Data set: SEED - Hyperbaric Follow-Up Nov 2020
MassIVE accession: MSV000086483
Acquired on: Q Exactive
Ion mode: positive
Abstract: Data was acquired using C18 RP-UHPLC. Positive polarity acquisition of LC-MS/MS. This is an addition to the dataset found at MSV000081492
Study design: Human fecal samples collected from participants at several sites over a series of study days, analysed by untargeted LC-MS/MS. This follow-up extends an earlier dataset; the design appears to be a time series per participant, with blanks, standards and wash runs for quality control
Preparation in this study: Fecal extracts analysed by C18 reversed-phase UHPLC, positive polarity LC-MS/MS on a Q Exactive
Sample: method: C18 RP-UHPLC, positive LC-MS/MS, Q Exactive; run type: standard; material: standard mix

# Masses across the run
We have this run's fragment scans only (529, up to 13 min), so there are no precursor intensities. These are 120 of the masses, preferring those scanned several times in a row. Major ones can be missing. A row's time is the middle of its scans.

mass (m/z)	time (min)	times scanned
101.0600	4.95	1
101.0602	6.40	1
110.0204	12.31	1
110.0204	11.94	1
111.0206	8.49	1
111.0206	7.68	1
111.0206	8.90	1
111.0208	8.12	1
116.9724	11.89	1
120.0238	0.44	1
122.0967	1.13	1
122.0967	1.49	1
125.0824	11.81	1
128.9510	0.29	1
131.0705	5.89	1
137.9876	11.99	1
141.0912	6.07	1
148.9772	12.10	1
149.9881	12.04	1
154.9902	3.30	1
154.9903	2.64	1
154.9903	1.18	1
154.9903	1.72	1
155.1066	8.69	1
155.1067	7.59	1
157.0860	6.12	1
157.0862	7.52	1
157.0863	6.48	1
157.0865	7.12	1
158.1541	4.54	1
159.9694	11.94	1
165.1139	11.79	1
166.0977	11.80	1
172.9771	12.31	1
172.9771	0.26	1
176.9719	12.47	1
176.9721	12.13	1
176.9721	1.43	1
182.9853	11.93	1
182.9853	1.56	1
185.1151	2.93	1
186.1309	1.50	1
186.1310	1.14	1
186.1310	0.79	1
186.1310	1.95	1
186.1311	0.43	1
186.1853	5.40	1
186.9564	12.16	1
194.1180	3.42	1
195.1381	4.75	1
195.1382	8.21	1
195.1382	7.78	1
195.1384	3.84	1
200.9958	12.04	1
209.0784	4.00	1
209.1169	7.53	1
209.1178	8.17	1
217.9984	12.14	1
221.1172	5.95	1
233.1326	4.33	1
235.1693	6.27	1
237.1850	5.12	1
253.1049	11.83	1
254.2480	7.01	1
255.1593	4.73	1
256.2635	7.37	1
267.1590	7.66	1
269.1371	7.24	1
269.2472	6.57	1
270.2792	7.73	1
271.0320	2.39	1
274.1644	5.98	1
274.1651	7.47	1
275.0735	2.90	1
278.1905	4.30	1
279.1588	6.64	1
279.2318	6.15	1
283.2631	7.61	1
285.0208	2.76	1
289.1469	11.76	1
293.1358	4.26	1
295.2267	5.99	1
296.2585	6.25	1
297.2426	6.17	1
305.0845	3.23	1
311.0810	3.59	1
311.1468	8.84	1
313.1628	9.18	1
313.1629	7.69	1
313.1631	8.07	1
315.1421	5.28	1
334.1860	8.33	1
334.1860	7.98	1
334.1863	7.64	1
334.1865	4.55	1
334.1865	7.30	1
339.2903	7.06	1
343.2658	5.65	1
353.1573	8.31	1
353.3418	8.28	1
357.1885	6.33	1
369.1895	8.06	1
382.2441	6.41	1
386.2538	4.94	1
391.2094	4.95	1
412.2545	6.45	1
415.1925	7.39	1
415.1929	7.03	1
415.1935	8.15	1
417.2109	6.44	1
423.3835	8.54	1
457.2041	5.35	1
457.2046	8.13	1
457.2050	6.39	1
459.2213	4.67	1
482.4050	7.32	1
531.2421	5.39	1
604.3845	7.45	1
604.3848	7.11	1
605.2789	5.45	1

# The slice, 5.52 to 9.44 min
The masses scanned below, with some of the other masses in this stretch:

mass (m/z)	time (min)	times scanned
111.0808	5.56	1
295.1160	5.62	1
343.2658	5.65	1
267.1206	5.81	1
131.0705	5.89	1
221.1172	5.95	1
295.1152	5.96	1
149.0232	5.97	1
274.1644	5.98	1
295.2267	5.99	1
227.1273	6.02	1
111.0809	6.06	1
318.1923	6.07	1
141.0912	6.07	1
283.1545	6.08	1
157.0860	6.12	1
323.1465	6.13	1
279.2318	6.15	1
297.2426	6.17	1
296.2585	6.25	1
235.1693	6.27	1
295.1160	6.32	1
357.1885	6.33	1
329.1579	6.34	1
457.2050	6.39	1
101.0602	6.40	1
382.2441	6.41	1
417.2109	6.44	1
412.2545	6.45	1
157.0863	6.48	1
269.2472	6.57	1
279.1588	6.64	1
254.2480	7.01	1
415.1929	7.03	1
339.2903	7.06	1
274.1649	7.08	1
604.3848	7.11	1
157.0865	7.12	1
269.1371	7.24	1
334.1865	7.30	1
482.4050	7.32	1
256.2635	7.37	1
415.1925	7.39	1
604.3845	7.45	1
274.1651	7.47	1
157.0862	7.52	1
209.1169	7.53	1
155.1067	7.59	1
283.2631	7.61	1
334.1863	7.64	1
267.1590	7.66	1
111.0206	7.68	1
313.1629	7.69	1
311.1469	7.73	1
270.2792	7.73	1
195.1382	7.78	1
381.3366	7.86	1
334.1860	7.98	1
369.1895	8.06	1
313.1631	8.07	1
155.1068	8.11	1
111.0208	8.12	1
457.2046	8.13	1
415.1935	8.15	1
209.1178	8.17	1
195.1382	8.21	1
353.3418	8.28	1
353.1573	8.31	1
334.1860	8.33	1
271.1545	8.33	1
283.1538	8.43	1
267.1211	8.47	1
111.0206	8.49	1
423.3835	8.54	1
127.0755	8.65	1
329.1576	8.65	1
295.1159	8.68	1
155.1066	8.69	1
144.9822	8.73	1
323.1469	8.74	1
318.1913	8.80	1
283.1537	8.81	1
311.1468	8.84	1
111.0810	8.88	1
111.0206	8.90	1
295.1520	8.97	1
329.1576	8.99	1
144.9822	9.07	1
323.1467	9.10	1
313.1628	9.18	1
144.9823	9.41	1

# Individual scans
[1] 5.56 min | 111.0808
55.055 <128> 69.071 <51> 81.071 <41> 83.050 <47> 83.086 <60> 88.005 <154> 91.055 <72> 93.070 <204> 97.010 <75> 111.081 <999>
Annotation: Likely formula C7H10O ([M+H]+, ion C7H11O+). (p = 0.83).
Peak formulas, by exact mass:
  m/z 55.055 C4H7+ (C3H4O lost)
  m/z 69.071 C5H9+ (C2H2O lost)
  m/z 81.071 C6H9+ (CH2O lost)
  m/z 83.050 C5H7O+ (C2H4 lost)
  m/z 83.086 C6H11+ (CO lost)
  m/z 93.070 C7H9+ (H2O lost)
  m/z 111.081 C7H11O+ precursor
Possible structures for C7H10O [M+H]+ (probability):
  3-cyclohexene-1-carboxaldehyde, O=CC1CC=CCC1 36%
  other 64%

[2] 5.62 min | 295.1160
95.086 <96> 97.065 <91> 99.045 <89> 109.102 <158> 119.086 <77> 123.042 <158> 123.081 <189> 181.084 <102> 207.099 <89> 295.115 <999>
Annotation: Best ion formula, uncertain: C13H20NaO6+. (p = 0.76).
Peak formulas, by exact mass:
  m/z 95.086 C7H11+
  m/z 97.065 C6H9O+
  m/z 99.045 C5H7O2+
  m/z 109.102 C8H13+
  m/z 119.086 C9H11+
  m/z 123.042 C5H8NaO2+
  m/z 181.084 C8H14NaO3+
  m/z 207.099 C10H16NaO3+ (C3H4O3 lost)
  m/z 295.115 C13H20NaO6+ precursor

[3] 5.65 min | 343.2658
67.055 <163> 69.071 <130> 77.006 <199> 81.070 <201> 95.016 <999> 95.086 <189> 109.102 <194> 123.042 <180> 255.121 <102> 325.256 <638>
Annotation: Best ion formula, uncertain: C20H39O2S+. (p = 0.62).
Peak formulas, by exact mass:
  m/z 67.055 C5H7+
  m/z 69.071 C5H9+
  m/z 77.006 C2H5OS+
  m/z 81.070 C6H9+
  m/z 95.016 C2H7O2S+
  m/z 95.086 C7H11+
  m/z 109.102 C8H13+
  m/z 325.256 C20H37OS+ (H2O lost)
Possible structures for C20H38O2S [M+H]+ (probability):
  CCCCCC=CCC=CCCCCCCCCS(=O)CCO (in silico) 16%
  other 84%

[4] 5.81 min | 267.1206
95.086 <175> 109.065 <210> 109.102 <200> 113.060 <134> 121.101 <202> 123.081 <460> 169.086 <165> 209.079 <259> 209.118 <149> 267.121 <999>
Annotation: Likely formula C12H20O5 ([M+Na]+, ion C12H20NaO5+). (p = 0.80).
Peak formulas, by exact mass:
  m/z 95.086 C7H11+
  m/z 109.065 C7H9O+
  m/z 109.102 C8H13+
  m/z 113.060 C6H9O2+
  m/z 121.101 C9H13+
  m/z 169.086 C9H13O3+ (C3H7NaO2 lost)
  m/z 209.079 C9H14NaO4+ (C3H6O lost)
  m/z 209.118 C12H17O3+
  m/z 267.121 C12H20NaO5+ precursor

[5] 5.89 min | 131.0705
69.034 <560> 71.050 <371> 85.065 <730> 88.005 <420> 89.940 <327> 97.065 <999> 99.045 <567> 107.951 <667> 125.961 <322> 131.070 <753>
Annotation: Likely formula C6H10O3 ([M+H]+, ion C6H11O3+).

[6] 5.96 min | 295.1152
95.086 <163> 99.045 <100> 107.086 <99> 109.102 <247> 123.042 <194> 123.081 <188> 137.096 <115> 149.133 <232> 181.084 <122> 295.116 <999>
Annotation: Best ion formula, uncertain: C13H20NaO6+. (p = 0.76).
Peak formulas, by exact mass:
  m/z 95.086 C7H11+
  m/z 99.045 C5H7O2+
  m/z 107.086 C8H11+
  m/z 109.102 C8H13+
  m/z 123.042 C5H8NaO2+
  m/z 137.096 C9H13O+
  m/z 149.133 C11H17+
  m/z 181.084 C8H14NaO3+
  m/z 295.116 C13H20NaO6+ precursor

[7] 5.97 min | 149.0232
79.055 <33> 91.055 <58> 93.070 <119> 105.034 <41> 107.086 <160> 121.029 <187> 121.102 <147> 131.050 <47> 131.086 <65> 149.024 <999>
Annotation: Ion formula C8H5O3+; adduct and structure open.

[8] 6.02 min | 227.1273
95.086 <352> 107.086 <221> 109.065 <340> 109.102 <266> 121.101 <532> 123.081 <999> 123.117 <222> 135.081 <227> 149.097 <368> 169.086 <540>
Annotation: Likely formula C12H18O4 ([M+H]+, ion C12H19O4+). (p = 0.75).
Peak formulas, by exact mass:
  m/z 95.086 C7H11+
  m/z 107.086 C8H11+
  m/z 109.065 C7H9O+
  m/z 109.102 C8H13+
  m/z 121.101 C9H13+
  m/z 123.117 C9H15+
  m/z 135.081 C9H11O+ (C3H8O3 lost)
  m/z 149.097 C10H13O+ (C2H6O3 lost)
  m/z 169.086 C9H13O3+ (C3H6O lost)

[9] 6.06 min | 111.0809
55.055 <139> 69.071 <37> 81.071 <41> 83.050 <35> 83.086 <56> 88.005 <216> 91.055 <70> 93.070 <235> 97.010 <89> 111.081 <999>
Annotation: Likely formula C7H10O ([M+H]+, ion C7H11O+). (p = 0.84).
Peak formulas, by exact mass:
  m/z 55.055 C4H7+ (C3H4O lost)
  m/z 69.071 C5H9+ (C2H2O lost)
  m/z 81.071 C6H9+ (CH2O lost)
  m/z 83.050 C5H7O+ (C2H4 lost)
  m/z 83.086 C6H11+ (CO lost)
  m/z 93.070 C7H9+ (H2O lost)
  m/z 111.081 C7H11O+ precursor
Possible structures for C7H10O [M+H]+ (probability):
  3-cyclohexene-1-carboxaldehyde, O=CC1CC=CCC1 36%
  other 64%

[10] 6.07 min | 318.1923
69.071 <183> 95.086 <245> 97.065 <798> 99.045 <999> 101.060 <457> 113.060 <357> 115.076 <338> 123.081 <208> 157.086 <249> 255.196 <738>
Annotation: Likely formula C15H24O6 ([M+NH4]+, ion C15H28NO6+). (p = 0.87).
Peak formulas, by exact mass:
  m/z 69.071 C5H9+
  m/z 95.086 C7H11+
  m/z 97.065 C6H9O+
  m/z 99.045 C5H7O2+
  m/z 101.060 C5H9O2+
  m/z 113.060 C6H9O2+
  m/z 115.076 C6H11O2+
  m/z 157.086 C8H13O3+

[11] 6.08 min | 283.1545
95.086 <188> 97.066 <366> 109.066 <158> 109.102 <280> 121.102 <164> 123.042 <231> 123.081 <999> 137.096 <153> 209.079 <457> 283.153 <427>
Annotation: Likely formula C15H22O5 ([M+H]+, ion C15H23O5+). (p = 0.73).
Peak formulas, by exact mass:
  m/z 95.086 C7H11+
  m/z 97.066 C6H9O+
  m/z 109.066 C7H9O+
  m/z 109.102 C8H13+
  m/z 121.102 C9H13+
  m/z 137.096 C9H13O+
  m/z 283.153 C15H23O5+ precursor
Possible structures for C15H22O5 [M+H]+ (probability):
  artemisinin, CC1CCC2C(C)C(=O)OC3OC4(C)CCC1C32OO4 34%
  CC(C=CC1(O)C2(C)COC1(C)CC(O)C2)=CC(=O)O 9%
  CC1CCC23OOC(C)(O2)C2OC3(C1)C(C)C(=O)C2C 5%
  other 52%

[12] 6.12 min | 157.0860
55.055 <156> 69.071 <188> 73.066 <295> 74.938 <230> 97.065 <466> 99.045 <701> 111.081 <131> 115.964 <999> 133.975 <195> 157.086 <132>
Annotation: Ion formula C8H13O3+; adduct and structure open. (p = 0.99).
Peak formulas, by exact mass:
  m/z 55.055 C4H7+
  m/z 69.071 C5H9+ (C3H4O3 lost)
  m/z 73.066 C4H9O+ (C4H4O2 lost)
  m/z 97.065 C6H9O+ (C2H4O2 lost)
  m/z 99.045 C5H7O2+ (C3H6O lost)
  m/z 111.081 C7H11O+ (CH2O2 lost)
  m/z 157.086 C8H13O3+ precursor
Possible structures for C8H12O3 [M+H]+ (probability):
  4-hydroxy-6-methoxyhepta-3,5-dien-2-one, COC(C)=CC(O)=CC(C)=O 30%
  other 70%

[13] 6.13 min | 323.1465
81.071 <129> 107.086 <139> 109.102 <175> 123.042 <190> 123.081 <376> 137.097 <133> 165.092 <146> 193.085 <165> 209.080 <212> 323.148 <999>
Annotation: Likely formula C15H24O6 ([M+Na]+, ion C15H24NaO6+). (p = 0.79).
Peak formulas, by exact mass:
  m/z 81.071 C6H9+
  m/z 107.086 C8H11+
  m/z 109.102 C8H13+
  m/z 123.042 C5H8NaO2+
  m/z 137.097 C9H13O+
  m/z 165.092 C10H13O2+
  m/z 193.085 C9H14NaO3+
  m/z 209.080 C9H14NaO4+
  m/z 323.148 C15H24NaO6+ precursor
Possible structures for C15H24O6 [M+Na]+ (probability):
  C=C(C)C1(O)C2OC(C)(C)OC2COC12COC(C)(C)O2 6%
  C=CCOC1C(C2COC(C)(C)O2)OC2OC(C)(C)OC21 4%
  other 90%

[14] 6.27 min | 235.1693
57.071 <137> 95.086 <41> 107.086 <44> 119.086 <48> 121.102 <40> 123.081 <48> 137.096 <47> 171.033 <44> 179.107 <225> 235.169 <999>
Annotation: Likely formula C15H22O2 ([M+H]+, ion C15H23O2+). (p = 0.74).
Peak formulas, by exact mass:
  m/z 57.071 C4H9+
  m/z 95.086 C7H11+
  m/z 107.086 C8H11+
  m/z 119.086 C9H11+
  m/z 121.102 C9H13+
  m/z 137.096 C9H13O+ (C6H10O lost)
  m/z 179.107 C11H15O2+ (C4H8 lost)
  m/z 235.169 C15H23O2+ precursor
Possible structures for C15H22O2 [M+H]+ (probability):
  3,5-Ditert-butyl-4-hydroxybenzaldehyde, CC(C)(C)c1cc(C=O)cc(C(C)(C)C)c1O 9%
  3,5-Di-tert-butylsalicylaldehyde, CC(C)(C)c1cc(C=O)c(O)c(C(C)(C)C)c1 5%
  other 86%

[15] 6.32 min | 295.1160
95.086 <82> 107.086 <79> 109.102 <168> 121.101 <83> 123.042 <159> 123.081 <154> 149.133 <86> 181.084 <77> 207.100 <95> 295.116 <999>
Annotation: Best ion formula, uncertain: C13H20NaO6+. (p = 0.76).
Peak formulas, by exact mass:
  m/z 95.086 C7H11+
  m/z 107.086 C8H11+
  m/z 109.102 C8H13+
  m/z 121.101 C9H13+
  m/z 123.042 C5H8NaO2+
  m/z 149.133 C11H17+
  m/z 181.084 C8H14NaO3+
  m/z 207.100 C10H16NaO3+ (C3H4O3 lost)
  m/z 295.116 C13H20NaO6+ precursor

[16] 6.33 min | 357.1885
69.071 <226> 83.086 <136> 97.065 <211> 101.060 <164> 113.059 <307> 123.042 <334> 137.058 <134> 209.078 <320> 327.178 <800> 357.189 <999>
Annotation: Best ion formula, uncertain: C16H30NaO7+. This ion alone may not settle the call. (p = 0.78).
Peak formulas, by exact mass:
  m/z 69.071 C5H9+
  m/z 83.086 C6H11+
  m/z 97.065 C6H9O+
  m/z 101.060 C5H9O2+
  m/z 113.059 C6H9O2+
  m/z 123.042 C5H8NaO2+
  m/z 137.058 C6H10NaO2+
  m/z 209.078 C9H14NaO4+
  m/z 327.178 C15H28NaO6+ (CH2O lost)
  m/z 357.189 C16H30NaO7+ precursor

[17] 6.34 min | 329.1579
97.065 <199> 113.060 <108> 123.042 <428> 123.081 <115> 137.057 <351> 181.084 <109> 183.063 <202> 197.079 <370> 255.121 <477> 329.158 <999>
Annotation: Likely formula C14H26O7 ([M+Na]+, ion C14H26NaO7+). (p = 0.80).
Peak formulas, by exact mass:
  m/z 97.065 C6H9O+
  m/z 113.060 C6H9O2+
  m/z 123.042 C5H8NaO2+
  m/z 137.057 C6H10NaO2+
  m/z 181.084 C8H14NaO3+
  m/z 183.063 C7H12NaO4+
  m/z 197.079 C8H14NaO4+
  m/z 255.121 C11H20NaO5+ (C3H6O2 lost)
  m/z 329.158 C14H26NaO7+ precursor

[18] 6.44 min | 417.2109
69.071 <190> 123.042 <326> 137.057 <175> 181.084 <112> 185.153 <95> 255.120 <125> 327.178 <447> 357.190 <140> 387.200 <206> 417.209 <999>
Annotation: Likely formula C18H34O9 ([M+Na]+, ion C18H34NaO9+). This ion alone may not settle the call. (p = 0.73).
Peak formulas, by exact mass:
  m/z 69.071 C5H9+
  m/z 123.042 C5H8NaO2+
  m/z 137.057 C6H10NaO2+
  m/z 181.084 C8H14NaO3+
  m/z 185.153 C11H21O2+
  m/z 255.120 C11H20NaO5+
  m/z 327.178 C15H28NaO6+ (C3H6O3 lost)
  m/z 357.190 C16H30NaO7+ (C2H4O2 lost)
  m/z 387.200 C17H32NaO8+ (CH2O lost)
  m/z 417.209 C18H34NaO9+ precursor

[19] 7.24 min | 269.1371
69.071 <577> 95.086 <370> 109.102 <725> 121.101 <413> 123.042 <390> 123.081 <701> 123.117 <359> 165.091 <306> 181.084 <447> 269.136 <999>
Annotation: Best ion formula, uncertain: C12H22NaO5+. This spectrum alone may not be enough to confirm it. (p = 0.67).
Peak formulas, by exact mass:
  m/z 69.071 C5H9+
  m/z 95.086 C7H11+
  m/z 109.102 C8H13+
  m/z 121.101 C9H13+
  m/z 123.042 C5H8NaO2+
  m/z 123.117 C9H15+
  m/z 165.091 C10H13O2+
  m/z 181.084 C8H14NaO3+ (C4H8O2 lost)
  m/z 269.136 C12H22NaO5+ precursor

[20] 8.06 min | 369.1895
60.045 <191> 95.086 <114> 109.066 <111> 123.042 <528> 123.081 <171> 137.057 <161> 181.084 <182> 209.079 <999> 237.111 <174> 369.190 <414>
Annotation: Small ions: 109.066 C7H9O+, 95.086 C7H11+. Formula: undetermined. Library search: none.

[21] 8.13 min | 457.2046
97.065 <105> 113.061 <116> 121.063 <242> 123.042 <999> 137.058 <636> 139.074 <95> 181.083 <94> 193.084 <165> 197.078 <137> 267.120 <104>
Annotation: Likely formula C20H34O10 ([M+Na]+, ion C20H34NaO10+). (p = 0.79).
Peak formulas, by exact mass:
  m/z 97.065 C6H9O+
  m/z 113.061 C6H9O2+
  m/z 121.063 C6H10NaO+
  m/z 123.042 C5H8NaO2+
  m/z 137.058 C6H10NaO2+
  m/z 139.074 C6H12NaO2+
  m/z 181.083 C8H14NaO3+
  m/z 193.084 C9H14NaO3+
  m/z 197.078 C8H14NaO4+

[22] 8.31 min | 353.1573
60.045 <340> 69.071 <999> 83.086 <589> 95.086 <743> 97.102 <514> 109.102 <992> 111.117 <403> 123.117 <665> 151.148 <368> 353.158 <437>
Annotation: Likely formula C16H26O7 ([M+Na]+, ion C16H26NaO7+). (p = 0.72).
Peak formulas, by exact mass:
  m/z 69.071 C5H9+
  m/z 83.086 C6H11+
  m/z 95.086 C7H11+
  m/z 97.102 C7H13+
  m/z 109.102 C8H13+
  m/z 111.117 C8H15+
  m/z 123.117 C9H15+
  m/z 151.148 C11H19+
  m/z 353.158 C16H26NaO7+ precursor

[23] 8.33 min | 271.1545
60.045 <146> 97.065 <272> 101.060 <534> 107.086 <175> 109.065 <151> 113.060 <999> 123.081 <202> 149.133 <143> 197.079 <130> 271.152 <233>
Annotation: Best ion formula, uncertain: C14H23O5+. (p = 0.86).
Peak formulas, by exact mass:
  m/z 97.065 C6H9O+
  m/z 101.060 C5H9O2+
  m/z 107.086 C8H11+
  m/z 109.065 C7H9O+
  m/z 113.060 C6H9O2+
  m/z 149.133 C11H17+
  m/z 271.152 C14H23O5+ precursor

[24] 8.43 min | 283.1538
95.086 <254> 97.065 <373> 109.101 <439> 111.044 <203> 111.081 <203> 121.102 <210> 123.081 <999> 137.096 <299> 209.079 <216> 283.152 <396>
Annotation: Likely formula C15H22O5 ([M+H]+, ion C15H23O5+). (p = 0.74).
Peak formulas, by exact mass:
  m/z 95.086 C7H11+
  m/z 97.065 C6H9O+
  m/z 109.101 C8H13+
  m/z 111.044 C6H7O2+
  m/z 111.081 C7H11O+
  m/z 121.102 C9H13+
  m/z 137.096 C9H13O+
  m/z 283.152 C15H23O5+ precursor
Possible structures for C15H22O5 [M+H]+ (probability):
  artemisinin, CC1CCC2C(C)C(=O)OC3OC4(C)CCC1C32OO4 34%
  CC(C=CC1(O)C2(C)COC1(C)CC(O)C2)=CC(=O)O 9%
  CC1CCC23OOC(C)(O2)C2OC3(C1)C(C)C(=O)C2C 5%
  other 52%

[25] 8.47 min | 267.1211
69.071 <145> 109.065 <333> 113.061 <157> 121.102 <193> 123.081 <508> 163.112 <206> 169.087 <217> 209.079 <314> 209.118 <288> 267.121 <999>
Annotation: Likely formula C12H20O5 ([M+Na]+, ion C12H20NaO5+). (p = 0.80).
Peak formulas, by exact mass:
  m/z 69.071 C5H9+
  m/z 109.065 C7H9O+
  m/z 113.061 C6H9O2+
  m/z 121.102 C9H13+
  m/z 163.112 C11H15O+
  m/z 169.087 C9H13O3+ (C3H7NaO2 lost)
  m/z 209.079 C9H14NaO4+ (C3H6O lost)
  m/z 209.118 C12H17O3+
  m/z 267.121 C12H20NaO5+ precursor

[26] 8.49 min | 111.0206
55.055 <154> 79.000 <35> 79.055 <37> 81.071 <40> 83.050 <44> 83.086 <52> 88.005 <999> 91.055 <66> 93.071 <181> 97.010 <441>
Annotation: Formula: undetermined. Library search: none.

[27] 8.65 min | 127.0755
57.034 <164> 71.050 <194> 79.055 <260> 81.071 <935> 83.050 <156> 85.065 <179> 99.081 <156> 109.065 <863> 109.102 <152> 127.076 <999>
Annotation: Likely formula C7H10O2 ([M+H]+, ion C7H11O2+). (p = 0.90).
Peak formulas, by exact mass:
  m/z 57.034 C3H5O+ (C4H6O lost)
  m/z 71.050 C4H7O+ (C3H4O lost)
  m/z 79.055 C6H7+ (CH4O2 lost)
  m/z 81.071 C6H9+ (CH2O2 lost)
  m/z 83.050 C5H7O+ (C2H4O lost)
  m/z 85.065 C5H9O+ (C2H2O lost)
  m/z 99.081 C6H11O+ (CO lost)
  m/z 109.065 C7H9O+ (H2O lost)
  m/z 127.076 C7H11O2+ precursor
Possible structures for C7H10O2 [M+H]+ (probability):
  2-methylhex-2-enedial, CC(C=O)=CCCC=O 11%
  other 89%

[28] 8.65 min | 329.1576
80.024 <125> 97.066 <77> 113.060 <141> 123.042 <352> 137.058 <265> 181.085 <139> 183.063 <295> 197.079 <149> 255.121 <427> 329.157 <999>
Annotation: Likely formula C14H26O7 ([M+Na]+, ion C14H26NaO7+). (p = 0.80).
Peak formulas, by exact mass:
  m/z 97.066 C6H9O+
  m/z 113.060 C6H9O2+
  m/z 123.042 C5H8NaO2+
  m/z 137.058 C6H10NaO2+
  m/z 181.085 C8H14NaO3+
  m/z 183.063 C7H12NaO4+
  m/z 197.079 C8H14NaO4+
  m/z 255.121 C11H20NaO5+ (C3H6O2 lost)
  m/z 329.157 C14H26NaO7+ precursor

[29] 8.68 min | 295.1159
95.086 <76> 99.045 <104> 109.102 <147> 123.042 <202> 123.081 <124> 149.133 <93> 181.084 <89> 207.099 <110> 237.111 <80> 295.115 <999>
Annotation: Best ion formula, uncertain: C13H20NaO6+. (p = 0.76).
Peak formulas, by exact mass:
  m/z 95.086 C7H11+
  m/z 99.045 C5H7O2+
  m/z 109.102 C8H13+
  m/z 123.042 C5H8NaO2+
  m/z 149.133 C11H17+
  m/z 181.084 C8H14NaO3+
  m/z 207.099 C10H16NaO3+ (C3H4O3 lost)
  m/z 237.111 C11H18NaO4+ (C2H2O2 lost)
  m/z 295.115 C13H20NaO6+ precursor

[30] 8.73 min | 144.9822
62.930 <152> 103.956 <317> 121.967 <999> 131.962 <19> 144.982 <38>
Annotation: Likely inorganic or metal-containing ion. (p = 0.80)

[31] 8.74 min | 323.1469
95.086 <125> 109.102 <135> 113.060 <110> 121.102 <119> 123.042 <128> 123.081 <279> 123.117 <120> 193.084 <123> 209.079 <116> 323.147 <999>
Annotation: Likely formula C15H24O6 ([M+Na]+, ion C15H24NaO6+). (p = 0.86).
Peak formulas, by exact mass:
  m/z 95.086 C7H11+
  m/z 109.102 C8H13+
  m/z 113.060 C6H9O2+
  m/z 121.102 C9H13+
  m/z 123.042 C5H8NaO2+
  m/z 123.117 C9H15+
  m/z 193.084 C9H14NaO3+
  m/z 209.079 C9H14NaO4+
  m/z 323.147 C15H24NaO6+ precursor

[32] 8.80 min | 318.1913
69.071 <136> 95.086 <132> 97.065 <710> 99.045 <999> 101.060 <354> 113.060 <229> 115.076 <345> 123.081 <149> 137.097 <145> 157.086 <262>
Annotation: Likely formula C15H24O6 ([M+NH4]+, ion C15H28NO6+). (p = 0.89).
Peak formulas, by exact mass:
  m/z 69.071 C5H9+
  m/z 95.086 C7H11+
  m/z 97.065 C6H9O+
  m/z 99.045 C5H7O2+
  m/z 101.060 C5H9O2+
  m/z 113.060 C6H9O2+
  m/z 115.076 C6H11O2+
  m/z 137.097 C9H13O+
  m/z 157.086 C8H13O3+

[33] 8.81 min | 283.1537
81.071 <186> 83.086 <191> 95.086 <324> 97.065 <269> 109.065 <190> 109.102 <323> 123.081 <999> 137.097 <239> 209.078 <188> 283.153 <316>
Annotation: Likely formula C15H22O5 ([M+H]+, ion C15H23O5+). (p = 0.74).
Peak formulas, by exact mass:
  m/z 81.071 C6H9+
  m/z 83.086 C6H11+
  m/z 95.086 C7H11+
  m/z 97.065 C6H9O+
  m/z 109.065 C7H9O+
  m/z 109.102 C8H13+
  m/z 137.097 C9H13O+
  m/z 283.153 C15H23O5+ precursor
Possible structures for C15H22O5 [M+H]+ (probability):
  artemisinin, CC1CCC2C(C)C(=O)OC3OC4(C)CCC1C32OO4 34%
  CC(C=CC1(O)C2(C)COC1(C)CC(O)C2)=CC(=O)O 9%
  CC1CCC23OOC(C)(O2)C2OC3(C1)C(C)C(=O)C2C 5%
  other 52%

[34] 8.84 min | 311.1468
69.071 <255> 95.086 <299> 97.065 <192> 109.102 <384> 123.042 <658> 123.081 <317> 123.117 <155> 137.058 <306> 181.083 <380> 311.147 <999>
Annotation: Best ion formula, uncertain: C14H24NaO6+. (p = 0.71).
Peak formulas, by exact mass:
  m/z 69.071 C5H9+
  m/z 95.086 C7H11+
  m/z 97.065 C6H9O+
  m/z 109.102 C8H13+
  m/z 123.042 C5H8NaO2+
  m/z 123.117 C9H15+
  m/z 137.058 C6H10NaO2+
  m/z 181.083 C8H14NaO3+
  m/z 311.147 C14H24NaO6+ precursor

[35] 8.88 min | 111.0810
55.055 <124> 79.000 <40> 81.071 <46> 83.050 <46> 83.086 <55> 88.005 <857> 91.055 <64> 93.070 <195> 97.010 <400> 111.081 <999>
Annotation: Likely formula C7H10O ([M+H]+, ion C7H11O+).

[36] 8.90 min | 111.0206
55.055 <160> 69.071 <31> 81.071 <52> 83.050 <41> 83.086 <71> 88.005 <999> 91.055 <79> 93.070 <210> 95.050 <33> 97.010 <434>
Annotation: Formula: undetermined. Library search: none.

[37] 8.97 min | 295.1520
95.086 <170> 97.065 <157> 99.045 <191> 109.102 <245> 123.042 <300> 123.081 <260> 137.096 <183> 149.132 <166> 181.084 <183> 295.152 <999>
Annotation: Best ion formula, uncertain: C14H24NaO5+. This ion alone may not settle the call. (p = 0.70).
Peak formulas, by exact mass:
  m/z 95.086 C7H11+
  m/z 97.065 C6H9O+
  m/z 99.045 C5H7O2+
  m/z 109.102 C8H13+
  m/z 123.042 C5H8NaO2+
  m/z 137.096 C9H13O+
  m/z 149.132 C11H17+
  m/z 181.084 C8H14NaO3+
  m/z 295.152 C14H24NaO5+ precursor

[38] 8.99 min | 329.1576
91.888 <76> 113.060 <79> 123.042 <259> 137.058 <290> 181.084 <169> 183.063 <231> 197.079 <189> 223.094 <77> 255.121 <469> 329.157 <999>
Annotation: Likely formula C14H26O7 ([M+Na]+, ion C14H26NaO7+). (p = 0.81).
Peak formulas, by exact mass:
  m/z 113.060 C6H9O2+
  m/z 123.042 C5H8NaO2+
  m/z 137.058 C6H10NaO2+
  m/z 181.084 C8H14NaO3+
  m/z 183.063 C7H12NaO4+
  m/z 197.079 C8H14NaO4+
  m/z 223.094 C10H16NaO4+
  m/z 255.121 C11H20NaO5+ (C3H6O2 lost)
  m/z 329.157 C14H26NaO7+ precursor

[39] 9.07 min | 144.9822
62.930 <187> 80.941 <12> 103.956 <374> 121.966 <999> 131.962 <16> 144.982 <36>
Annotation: Likely inorganic or metal-containing ion. (p = 0.80)

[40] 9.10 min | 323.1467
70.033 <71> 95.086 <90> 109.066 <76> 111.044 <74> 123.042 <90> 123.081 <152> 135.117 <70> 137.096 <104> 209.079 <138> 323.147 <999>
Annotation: Best ion formula, uncertain: C15H24NaO6+. (p = 0.79).
Peak formulas, by exact mass:
  m/z 95.086 C7H11+
  m/z 109.066 C7H9O+
  m/z 111.044 C6H7O2+
  m/z 123.042 C5H8NaO2+
  m/z 135.117 C10H15+
  m/z 137.096 C9H13O+
  m/z 209.079 C9H14NaO4+
  m/z 323.147 C15H24NaO6+ precursor

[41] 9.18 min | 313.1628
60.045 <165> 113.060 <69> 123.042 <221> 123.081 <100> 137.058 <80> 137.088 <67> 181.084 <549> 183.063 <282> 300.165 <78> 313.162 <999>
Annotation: Small ions: 113.060 C6H9O2+. Formula: undetermined. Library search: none.

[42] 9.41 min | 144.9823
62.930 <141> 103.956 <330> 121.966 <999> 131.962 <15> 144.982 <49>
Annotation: Likely inorganic or metal-containing ion. (p = 0.80)

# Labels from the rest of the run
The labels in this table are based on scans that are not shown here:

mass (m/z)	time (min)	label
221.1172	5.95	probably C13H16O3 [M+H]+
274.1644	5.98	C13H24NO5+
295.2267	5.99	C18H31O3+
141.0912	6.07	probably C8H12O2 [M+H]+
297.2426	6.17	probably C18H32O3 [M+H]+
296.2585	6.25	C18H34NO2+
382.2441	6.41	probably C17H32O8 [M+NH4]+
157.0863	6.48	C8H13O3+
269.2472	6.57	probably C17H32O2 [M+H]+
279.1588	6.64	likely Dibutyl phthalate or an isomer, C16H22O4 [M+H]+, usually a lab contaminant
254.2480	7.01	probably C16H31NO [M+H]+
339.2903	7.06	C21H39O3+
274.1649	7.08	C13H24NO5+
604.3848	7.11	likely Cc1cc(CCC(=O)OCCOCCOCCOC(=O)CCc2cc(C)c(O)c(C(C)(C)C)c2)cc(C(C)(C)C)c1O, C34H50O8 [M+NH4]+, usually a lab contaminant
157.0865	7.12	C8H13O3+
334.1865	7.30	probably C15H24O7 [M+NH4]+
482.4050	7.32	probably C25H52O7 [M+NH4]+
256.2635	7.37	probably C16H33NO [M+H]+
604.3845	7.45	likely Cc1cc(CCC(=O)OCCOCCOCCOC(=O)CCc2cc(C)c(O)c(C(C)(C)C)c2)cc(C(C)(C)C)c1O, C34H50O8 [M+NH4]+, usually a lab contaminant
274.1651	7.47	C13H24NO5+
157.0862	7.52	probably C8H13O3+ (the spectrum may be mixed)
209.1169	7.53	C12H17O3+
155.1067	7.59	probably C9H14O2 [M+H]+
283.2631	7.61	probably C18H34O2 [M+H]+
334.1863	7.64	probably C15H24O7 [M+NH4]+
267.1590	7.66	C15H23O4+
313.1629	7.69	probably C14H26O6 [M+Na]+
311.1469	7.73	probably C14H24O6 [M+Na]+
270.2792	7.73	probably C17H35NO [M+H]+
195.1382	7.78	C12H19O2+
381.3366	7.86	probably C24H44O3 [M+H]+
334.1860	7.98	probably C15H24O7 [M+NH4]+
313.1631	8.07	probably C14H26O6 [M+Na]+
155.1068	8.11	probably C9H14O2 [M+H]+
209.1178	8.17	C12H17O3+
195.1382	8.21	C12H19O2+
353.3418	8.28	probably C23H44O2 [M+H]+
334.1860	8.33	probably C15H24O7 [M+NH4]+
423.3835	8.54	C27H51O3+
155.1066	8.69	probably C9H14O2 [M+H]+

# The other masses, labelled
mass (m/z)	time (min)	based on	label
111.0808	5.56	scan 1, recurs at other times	probably C7H10O [M+H]+ (perhaps background, or a peak's tail)
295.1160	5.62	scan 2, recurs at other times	tentatively C13H20NaO6+ (perhaps background, or a peak's tail)
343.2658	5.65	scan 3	tentatively C20H39O2S+
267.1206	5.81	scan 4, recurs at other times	probably C12H20O5 [M+Na]+ (perhaps background, or a peak's tail)
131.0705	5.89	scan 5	probably C6H10O3 [M+H]+
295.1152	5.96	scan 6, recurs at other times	tentatively C13H20NaO6+ (perhaps background, or a peak's tail)
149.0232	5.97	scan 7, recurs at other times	probably C8H5O3+ (perhaps background, or a peak's tail)
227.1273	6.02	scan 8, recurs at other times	probably C12H18O4 [M+H]+ (perhaps background, or a peak's tail)
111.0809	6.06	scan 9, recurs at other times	probably C7H10O [M+H]+ (perhaps background, or a peak's tail)
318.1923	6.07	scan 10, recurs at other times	probably C15H24O6 [M+NH4]+ (perhaps background, or a peak's tail)
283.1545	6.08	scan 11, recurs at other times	probably C15H22O5 [M+H]+ (perhaps background, or a peak's tail)
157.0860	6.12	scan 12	C8H13O3+
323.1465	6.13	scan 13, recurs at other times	probably C15H24O6 [M+Na]+ (perhaps background, or a peak's tail)
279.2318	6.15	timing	probably [M+H-H2O]+ of the molecule that gives 297.2426 (C18H32O3)
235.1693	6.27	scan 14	probably C15H22O2 [M+H]+
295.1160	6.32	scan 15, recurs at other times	tentatively C13H20NaO6+ (perhaps background, or a peak's tail)
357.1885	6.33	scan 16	tentatively C16H30NaO7+
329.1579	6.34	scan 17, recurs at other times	probably C14H26O7 [M+Na]+ (perhaps background, or a peak's tail)
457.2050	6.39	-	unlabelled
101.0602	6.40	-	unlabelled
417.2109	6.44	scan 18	probably C18H34O9 [M+Na]+
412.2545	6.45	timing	probably [M+NH4]+ of the molecule that gives 417.2109 (C18H34O9)
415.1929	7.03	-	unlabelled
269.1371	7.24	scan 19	tentatively C12H22NaO5+
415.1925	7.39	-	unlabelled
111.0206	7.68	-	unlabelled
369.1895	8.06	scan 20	unlabelled
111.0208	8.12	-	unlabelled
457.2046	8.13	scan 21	probably C20H34O10 [M+Na]+
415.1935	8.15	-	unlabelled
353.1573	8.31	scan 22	probably C16H26O7 [M+Na]+
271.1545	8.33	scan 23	tentatively C14H23O5+
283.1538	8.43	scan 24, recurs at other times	probably C15H22O5 [M+H]+ (perhaps background, or a peak's tail)
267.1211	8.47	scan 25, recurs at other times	probably C12H20O5 [M+Na]+ (perhaps background, or a peak's tail)
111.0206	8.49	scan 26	unlabelled
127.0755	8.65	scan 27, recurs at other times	probably C7H10O2 [M+H]+ (perhaps background, or a peak's tail)
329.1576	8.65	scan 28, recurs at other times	probably C14H26O7 [M+Na]+ (perhaps background, or a peak's tail)
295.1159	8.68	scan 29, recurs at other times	tentatively C13H20NaO6+ (perhaps background, or a peak's tail)
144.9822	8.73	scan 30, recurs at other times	probably an inorganic or metal-containing ion (perhaps background, or a peak's tail)
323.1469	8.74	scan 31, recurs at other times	probably C15H24O6 [M+Na]+ (perhaps background, or a peak's tail)
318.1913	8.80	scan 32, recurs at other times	probably C15H24O6 [M+NH4]+ (perhaps background, or a peak's tail)
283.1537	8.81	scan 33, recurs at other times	probably C15H22O5 [M+H]+ (perhaps background, or a peak's tail)
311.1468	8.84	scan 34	tentatively C14H24NaO6+
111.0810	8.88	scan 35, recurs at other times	probably C7H10O [M+H]+ (perhaps background, or a peak's tail)
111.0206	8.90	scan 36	unlabelled
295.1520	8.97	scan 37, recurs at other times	tentatively C14H24NaO5+ (perhaps background, or a peak's tail)
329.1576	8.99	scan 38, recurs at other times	probably C14H26O7 [M+Na]+ (perhaps background, or a peak's tail)
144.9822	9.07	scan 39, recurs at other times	probably an inorganic or metal-containing ion (perhaps background, or a peak's tail)
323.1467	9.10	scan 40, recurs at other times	tentatively C15H24NaO6+ (perhaps background, or a peak's tail)
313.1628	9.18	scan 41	unlabelled
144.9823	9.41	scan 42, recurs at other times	probably an inorganic or metal-containing ion (perhaps background, or a peak's tail)

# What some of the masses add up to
- At 6.17 min, 2 masses probably come from one molecule, C18H32O3: 297.2426 [M+H]+ and 279.2318 [M+H-H2O]+.
- At 6.44 min, 2 masses probably come from one molecule, C18H34O9: 417.2109 [M+Na]+ and 412.2545 [M+NH4]+.